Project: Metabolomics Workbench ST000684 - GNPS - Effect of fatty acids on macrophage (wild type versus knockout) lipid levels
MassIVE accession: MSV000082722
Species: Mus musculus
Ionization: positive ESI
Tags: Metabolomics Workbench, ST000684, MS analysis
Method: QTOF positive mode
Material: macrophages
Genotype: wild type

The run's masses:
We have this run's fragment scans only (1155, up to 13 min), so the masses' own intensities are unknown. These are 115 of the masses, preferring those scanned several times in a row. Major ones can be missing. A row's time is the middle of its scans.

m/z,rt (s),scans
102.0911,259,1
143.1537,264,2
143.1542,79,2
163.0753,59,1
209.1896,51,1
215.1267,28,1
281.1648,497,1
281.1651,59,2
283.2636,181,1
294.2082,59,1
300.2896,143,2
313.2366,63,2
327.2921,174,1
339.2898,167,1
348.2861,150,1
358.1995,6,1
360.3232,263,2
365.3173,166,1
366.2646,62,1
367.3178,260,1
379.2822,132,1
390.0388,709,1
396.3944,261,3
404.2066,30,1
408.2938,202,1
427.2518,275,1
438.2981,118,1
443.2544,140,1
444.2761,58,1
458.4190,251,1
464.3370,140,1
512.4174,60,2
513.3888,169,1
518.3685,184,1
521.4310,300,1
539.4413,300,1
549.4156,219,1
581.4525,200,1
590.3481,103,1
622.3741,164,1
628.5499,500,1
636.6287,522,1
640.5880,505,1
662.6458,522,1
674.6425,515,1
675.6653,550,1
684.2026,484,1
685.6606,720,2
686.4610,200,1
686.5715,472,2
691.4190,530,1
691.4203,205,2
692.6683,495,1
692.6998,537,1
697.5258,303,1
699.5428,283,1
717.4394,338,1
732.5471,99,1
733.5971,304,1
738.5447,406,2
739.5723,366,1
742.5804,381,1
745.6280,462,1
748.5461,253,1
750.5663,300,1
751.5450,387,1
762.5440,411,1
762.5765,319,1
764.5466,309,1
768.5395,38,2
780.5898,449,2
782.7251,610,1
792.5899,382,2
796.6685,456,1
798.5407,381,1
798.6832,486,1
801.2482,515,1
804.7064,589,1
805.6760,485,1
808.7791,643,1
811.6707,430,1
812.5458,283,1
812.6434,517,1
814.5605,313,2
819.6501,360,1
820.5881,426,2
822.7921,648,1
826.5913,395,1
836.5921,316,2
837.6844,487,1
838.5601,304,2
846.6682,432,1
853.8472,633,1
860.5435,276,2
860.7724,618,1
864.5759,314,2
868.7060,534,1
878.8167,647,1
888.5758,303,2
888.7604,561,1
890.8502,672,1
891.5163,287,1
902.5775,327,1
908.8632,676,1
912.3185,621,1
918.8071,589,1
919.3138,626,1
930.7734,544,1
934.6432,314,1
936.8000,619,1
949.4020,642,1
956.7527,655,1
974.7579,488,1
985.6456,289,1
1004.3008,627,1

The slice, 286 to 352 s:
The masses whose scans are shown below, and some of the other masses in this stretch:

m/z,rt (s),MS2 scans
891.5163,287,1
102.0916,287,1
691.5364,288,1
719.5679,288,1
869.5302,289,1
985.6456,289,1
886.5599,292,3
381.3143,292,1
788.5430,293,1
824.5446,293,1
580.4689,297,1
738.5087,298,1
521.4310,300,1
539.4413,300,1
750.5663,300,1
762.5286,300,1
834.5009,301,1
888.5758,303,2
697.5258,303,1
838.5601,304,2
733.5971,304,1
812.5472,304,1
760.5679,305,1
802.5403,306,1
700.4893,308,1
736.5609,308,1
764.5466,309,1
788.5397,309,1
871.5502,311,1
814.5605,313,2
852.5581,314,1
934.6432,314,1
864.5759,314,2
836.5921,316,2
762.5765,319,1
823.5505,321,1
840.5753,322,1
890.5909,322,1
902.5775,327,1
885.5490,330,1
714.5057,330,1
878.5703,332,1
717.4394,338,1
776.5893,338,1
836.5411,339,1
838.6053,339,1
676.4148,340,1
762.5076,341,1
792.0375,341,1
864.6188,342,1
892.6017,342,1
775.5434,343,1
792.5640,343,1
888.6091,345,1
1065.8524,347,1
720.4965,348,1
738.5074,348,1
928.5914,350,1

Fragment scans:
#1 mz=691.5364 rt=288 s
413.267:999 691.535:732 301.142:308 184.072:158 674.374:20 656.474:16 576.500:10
Ranked ion formulas (unconfirmed): C37H76N2O7P+ 0.10. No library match.

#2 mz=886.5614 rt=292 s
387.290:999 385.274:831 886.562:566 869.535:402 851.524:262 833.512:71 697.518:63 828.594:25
C50H81NO10P+; most likely C50H77O10P as [M+NH4]+. No structure assigned.
Peak formulas, by exact mass: 385.274 = C25H37O3+ | 387.290 = C25H39O3+ | 833.512 = C50H74O8P+ (2 H2O + NH3 lost) | 851.524 = C50H76O9P+ (H2O + NH3 lost) | 869.535 = C50H78O10P+ (NH3 lost) | 886.562 = C50H81NO10P+ precursor

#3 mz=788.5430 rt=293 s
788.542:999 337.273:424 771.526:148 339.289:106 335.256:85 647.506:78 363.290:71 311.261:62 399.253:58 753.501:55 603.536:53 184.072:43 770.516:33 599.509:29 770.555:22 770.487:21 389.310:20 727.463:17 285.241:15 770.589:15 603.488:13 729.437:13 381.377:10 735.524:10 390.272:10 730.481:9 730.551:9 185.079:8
C42H79NO10P+; most likely C42H75O10P as [M+NH4]+. No structure assigned.
Peak formulas, by exact mass: 184.072 = C5H15NO4P+ | 311.261 = C22H33N+• | 335.256 = C21H35O3+ | 337.273 = C21H37O3+ | 339.289 = C21H39O3+ | 363.290 = C23H39O3+ | 399.253 = C25H35O4+ | 603.536 = C39H71O4+ | 788.542 = C42H79NO10P+ precursor

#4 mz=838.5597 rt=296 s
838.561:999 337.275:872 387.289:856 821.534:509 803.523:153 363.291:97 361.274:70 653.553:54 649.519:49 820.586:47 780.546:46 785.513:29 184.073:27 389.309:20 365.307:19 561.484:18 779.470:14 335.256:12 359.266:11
Ion formula C46H81NO10P+; adduct and structure open. Class: Glycerophospholipids.
Peak formulas, by exact mass: 337.275 = C21H37O3+ | 361.274 = C23H37O3+ | 387.289 = C25H39O3+ | 803.523 = C46H76O9P+ (H2O + NH3 lost) | 821.534 = C46H78O10P+ (NH3 lost) | 838.561 = C46H81NO10P+ precursor

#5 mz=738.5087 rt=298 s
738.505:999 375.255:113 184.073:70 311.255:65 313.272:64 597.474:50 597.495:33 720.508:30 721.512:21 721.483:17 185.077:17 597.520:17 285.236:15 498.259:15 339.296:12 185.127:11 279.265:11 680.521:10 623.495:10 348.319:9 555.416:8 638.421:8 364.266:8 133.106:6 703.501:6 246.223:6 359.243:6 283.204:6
Ion formula probably C41H73NO8P+.
Peak formulas, by exact mass: 184.073 = C5H15NO4P+ | 313.272 = C19H37O3+ | 498.259 = C25H41NO7P+ | 721.483 = C41H70O8P+ (NH3 lost) | 738.505 = C41H73NO8P+ precursor

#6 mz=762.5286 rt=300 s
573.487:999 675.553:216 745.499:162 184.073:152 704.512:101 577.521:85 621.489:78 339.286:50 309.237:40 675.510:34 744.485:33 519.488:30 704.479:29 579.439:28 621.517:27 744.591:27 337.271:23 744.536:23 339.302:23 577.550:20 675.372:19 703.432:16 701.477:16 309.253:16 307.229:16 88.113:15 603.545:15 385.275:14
phosphatidylglycerol (or its isomer BMP); PG 34:3; C40H73O10P; [M+NH4]+.
Peak formulas, by exact mass: 573.487 = C37H65O4+ | 577.521 = C37H69O4+ | 745.499 = C40H74O10P+ (NH3 lost)

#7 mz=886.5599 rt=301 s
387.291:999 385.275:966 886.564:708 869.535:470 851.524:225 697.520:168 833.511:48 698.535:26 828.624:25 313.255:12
Ion formula C50H81NO10P+; adduct and structure open.
Peak formulas, by exact mass: 387.291 = C25H39O3+ | 697.520 = C47H69O4+ | 833.511 = C50H74O8P+ (2 H2O + NH3 lost) | 851.524 = C50H76O9P+ (H2O + NH3 lost) | 869.535 = C50H78O10P+ (NH3 lost) | 886.564 = C50H81NO10P+ precursor

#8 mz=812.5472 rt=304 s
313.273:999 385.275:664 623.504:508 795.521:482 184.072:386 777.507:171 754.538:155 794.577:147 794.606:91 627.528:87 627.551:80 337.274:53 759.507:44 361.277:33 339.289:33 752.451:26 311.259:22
Ion formula C44H79NO10P+; adduct and structure open.
Peak formulas, by exact mass: 184.072 = C5H15NO4P+ | 313.273 = C19H37O3+ | 337.274 = C21H37O3+ | 385.275 = C25H37O3+ | 623.504 = C41H67O4+ | 754.538 = C42H77NO8P+ (C2H2O2 lost) | 777.507 = C44H74O9P+ (H2O + NH3 lost)

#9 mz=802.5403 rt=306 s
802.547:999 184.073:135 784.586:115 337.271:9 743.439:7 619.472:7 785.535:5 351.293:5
phosphatidylcholine; PC 38:8; C46H76NO8P; [M+H]+.
Peak formulas, by exact mass: 184.073 = C5H15NO4P+ | 802.547 = C46H77NO8P+ precursor

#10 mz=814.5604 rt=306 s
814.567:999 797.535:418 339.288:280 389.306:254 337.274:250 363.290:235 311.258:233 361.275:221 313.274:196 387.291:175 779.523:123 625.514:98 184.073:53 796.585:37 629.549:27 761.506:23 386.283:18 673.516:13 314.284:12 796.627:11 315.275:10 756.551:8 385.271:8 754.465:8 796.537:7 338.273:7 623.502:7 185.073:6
Mass differences fit NH3 to 797.535, H2O + NH3 to 779.523. No formula scored well. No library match.

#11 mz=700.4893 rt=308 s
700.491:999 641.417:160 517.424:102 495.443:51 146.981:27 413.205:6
Lipid PC 28:0 (C36H72NO8P, [M+Na]+), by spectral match. Sum composition; the individual chains are not resolved.
Peak formulas, by exact mass: 146.981 = C2H5NaO4P+ | 413.205 = C19H35NaO6P+ | 641.417 = C33H63NaO8P+ (C3H9N lost) | 700.491 = C36H72NNaO8P+ precursor

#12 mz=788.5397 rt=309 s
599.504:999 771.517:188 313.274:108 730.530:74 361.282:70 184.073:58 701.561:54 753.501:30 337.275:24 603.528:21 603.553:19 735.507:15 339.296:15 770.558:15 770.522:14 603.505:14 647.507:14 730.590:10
C42H79NO10P+; most likely C42H75O10P as [M+NH4]+. No structure assigned.
Peak formulas, by exact mass: 184.073 = C5H15NO4P+ | 313.274 = C19H37O3+ | 599.504 = C39H67O4+ | 771.517 = C42H76O10P+ (NH3 lost)

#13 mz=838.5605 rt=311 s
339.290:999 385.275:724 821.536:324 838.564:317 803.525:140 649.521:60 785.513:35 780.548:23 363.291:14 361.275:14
Ion formula probably C46H81NO10P+.
Peak formulas, by exact mass: 339.290 = C21H39O3+ | 385.275 = C25H37O3+ | 803.525 = C46H76O9P+ (H2O + NH3 lost) | 821.536 = C46H78O10P+ (NH3 lost) | 838.564 = C46H81NO10P+ precursor

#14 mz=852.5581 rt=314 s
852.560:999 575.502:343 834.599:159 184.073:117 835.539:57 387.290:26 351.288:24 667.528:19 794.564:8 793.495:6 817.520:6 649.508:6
Ion formula C43H83NO13P+; adduct and structure open.
Peak formulas, by exact mass: 184.073 = C5H15NO4P+ | 351.288 = C22H39O3+ | 387.290 = C25H39O3+ | 575.502 = C37H67O4+ | 667.528 = C36H76O8P+ | 852.560 = C43H83NO13P+ precursor

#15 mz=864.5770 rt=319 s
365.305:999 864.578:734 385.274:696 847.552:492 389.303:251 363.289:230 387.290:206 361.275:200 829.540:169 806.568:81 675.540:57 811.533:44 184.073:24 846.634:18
Ion formula probably C48H83NO10P+.
Peak formulas, by exact mass: 361.275 = C23H37O3+ | 363.289 = C23H39O3+ | 365.305 = C23H41O3+ | 385.274 = C25H37O3+ | 387.290 = C25H39O3+ | 389.303 = C25H41O3+ | 806.568 = C46H81NO8P+ (C2H2O2 lost) | 829.540 = C48H78O9P+ (H2O + NH3 lost) | 864.578 = C48H83NO10P+ precursor

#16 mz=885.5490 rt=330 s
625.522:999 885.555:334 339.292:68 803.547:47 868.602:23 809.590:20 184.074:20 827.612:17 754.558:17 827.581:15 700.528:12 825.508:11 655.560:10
Ion formula C47H82O13P+; adduct and structure open. A better scan would help confirm this.

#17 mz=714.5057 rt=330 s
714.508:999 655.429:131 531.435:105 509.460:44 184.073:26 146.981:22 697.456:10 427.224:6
C37H74NNaO8P+; most likely C37H74NO8P as [M+Na]+. No structure assigned.
Peak formulas, by exact mass: 146.981 = C2H5NaO4P+ | 509.460 = C35H59NO+• | 655.429 = C34H65NaO8P+ (C3H9N lost) | 714.508 = C37H74NNaO8P+ precursor

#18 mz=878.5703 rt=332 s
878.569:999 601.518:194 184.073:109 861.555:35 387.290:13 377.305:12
PC 44:12, C52H80NO8P, [M+H]+; phosphatidylcholine by its class-specific fragments. Only the total of carbons and double bonds is known.
Peak formulas, by exact mass: 184.073 = C5H15NO4P+ | 377.305 = C24H41O3+ | 387.290 = C25H39O3+ | 601.518 = C39H69O4+ | 878.569 = C52H81NO8P+ precursor

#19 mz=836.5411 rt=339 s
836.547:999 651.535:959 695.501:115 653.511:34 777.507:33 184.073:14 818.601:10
[M+H]+ of PS 40:6, C46H78NO10P (rule-based lipid annotation). Sum composition; the individual chains are not resolved.
Peak formulas, by exact mass: 695.501 = C40H72O7P+ | 836.547 = C46H79NO10P+ precursor

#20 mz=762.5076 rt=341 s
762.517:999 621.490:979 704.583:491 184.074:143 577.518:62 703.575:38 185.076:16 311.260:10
Precursor ion composition C43H73NO8P+; no structure assigned.
Peak formulas, by exact mass: 184.074 = C5H15NO4P+ | 577.518 = C37H69O4+ | 621.490 = C41H65O4+

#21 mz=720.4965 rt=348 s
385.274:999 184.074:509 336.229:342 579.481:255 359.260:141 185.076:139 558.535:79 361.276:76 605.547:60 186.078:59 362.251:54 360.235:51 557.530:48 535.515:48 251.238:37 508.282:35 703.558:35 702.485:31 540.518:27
Ion formula C41H71NO7P+; adduct and structure open.
Peak formulas, by exact mass: 184.074 = C5H15NO4P+ | 336.229 = C16H35NO4P+ | 385.274 = C25H37O3+ | 557.530 = C38H69O2+

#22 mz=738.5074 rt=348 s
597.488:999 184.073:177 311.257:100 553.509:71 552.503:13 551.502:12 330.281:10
Ion formula C41H73NO8P+; adduct and structure open. Class: Glycerophospholipids.
Peak formulas, by exact mass: 184.073 = C5H15NO4P+ | 311.257 = C19H35O3+ | 597.488 = C39H65O4+

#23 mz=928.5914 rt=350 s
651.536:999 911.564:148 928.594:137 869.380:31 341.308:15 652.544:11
Level 3: PI 40:6 | C49H83O13P | [M+NH4]+.
Peak formulas, by exact mass: 651.536 = C43H71O4+ | 911.564 = C49H84O13P+ (NH3 lost) | 928.594 = C49H87NO13P+ precursor

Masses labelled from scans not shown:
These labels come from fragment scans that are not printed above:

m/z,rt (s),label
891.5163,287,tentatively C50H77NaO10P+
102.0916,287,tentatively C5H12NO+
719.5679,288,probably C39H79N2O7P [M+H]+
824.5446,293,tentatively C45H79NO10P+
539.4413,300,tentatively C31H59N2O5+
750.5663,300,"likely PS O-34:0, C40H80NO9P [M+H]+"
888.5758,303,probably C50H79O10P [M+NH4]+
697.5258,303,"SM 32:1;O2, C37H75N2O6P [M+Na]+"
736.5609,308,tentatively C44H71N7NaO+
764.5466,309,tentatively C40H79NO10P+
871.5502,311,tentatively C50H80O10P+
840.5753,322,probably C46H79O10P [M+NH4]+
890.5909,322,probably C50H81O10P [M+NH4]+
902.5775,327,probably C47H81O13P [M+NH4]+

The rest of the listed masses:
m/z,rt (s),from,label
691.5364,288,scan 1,unknown
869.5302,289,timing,probably [M+H]+ of the molecule that gives 886.5599 (C50H77O10P)
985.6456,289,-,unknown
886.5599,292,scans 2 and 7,probably C50H77O10P [M+NH4]+
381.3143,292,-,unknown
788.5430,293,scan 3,probably C42H75O10P [M+NH4]+
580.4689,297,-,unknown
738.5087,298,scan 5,tentatively C41H73NO8P+
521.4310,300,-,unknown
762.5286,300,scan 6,"PG 34:3 or its isomer BMP, C40H73O10P [M+NH4]+"
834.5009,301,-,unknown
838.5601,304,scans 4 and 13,C46H81NO10P+
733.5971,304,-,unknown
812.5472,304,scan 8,C44H79NO10P+
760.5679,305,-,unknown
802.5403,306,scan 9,"PC 38:8, C46H76NO8P [M+H]+"
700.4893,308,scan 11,"putatively PC 28:0, C36H72NO8P [M+Na]+"
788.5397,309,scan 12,probably C42H75O10P [M+NH4]+
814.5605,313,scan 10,unknown
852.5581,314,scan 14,C43H83NO13P+
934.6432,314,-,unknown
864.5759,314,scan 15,tentatively C48H83NO10P+
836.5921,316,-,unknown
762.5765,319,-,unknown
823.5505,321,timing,probably [M+H]+ of the molecule that gives 840.5753 (C46H79O10P)
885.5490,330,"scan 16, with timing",probably [M+H]+ of the molecule that gives 902.5775 (C47H81O13P)
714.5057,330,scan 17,probably C37H74NO8P [M+Na]+
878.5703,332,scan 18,"PC 44:12, C52H80NO8P [M+H]+"
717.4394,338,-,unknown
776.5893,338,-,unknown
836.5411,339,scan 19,"PS 40:6, C46H78NO10P [M+H]+"
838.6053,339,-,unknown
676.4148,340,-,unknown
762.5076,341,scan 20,C43H73NO8P+
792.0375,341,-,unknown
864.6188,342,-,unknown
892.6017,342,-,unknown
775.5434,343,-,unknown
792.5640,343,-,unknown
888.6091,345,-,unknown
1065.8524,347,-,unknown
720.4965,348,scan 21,C41H71NO7P+
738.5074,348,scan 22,C41H73NO8P+
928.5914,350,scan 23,"PI 40:6, C49H83O13P [M+NH4]+"

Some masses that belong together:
- At 292 s, 2 masses probably come from one molecule, C50H77O10P: 886.5599 [M+NH4]+ and 869.5302 [M+H]+.
- At 322 s, 2 masses probably come from one molecule, C46H79O10P: 840.5753 [M+NH4]+ and 823.5505 [M+H]+.
- At 327 s, 2 masses probably come from one molecule, C47H81O13P: 902.5775 [M+NH4]+ and 885.5490 [M+H]+.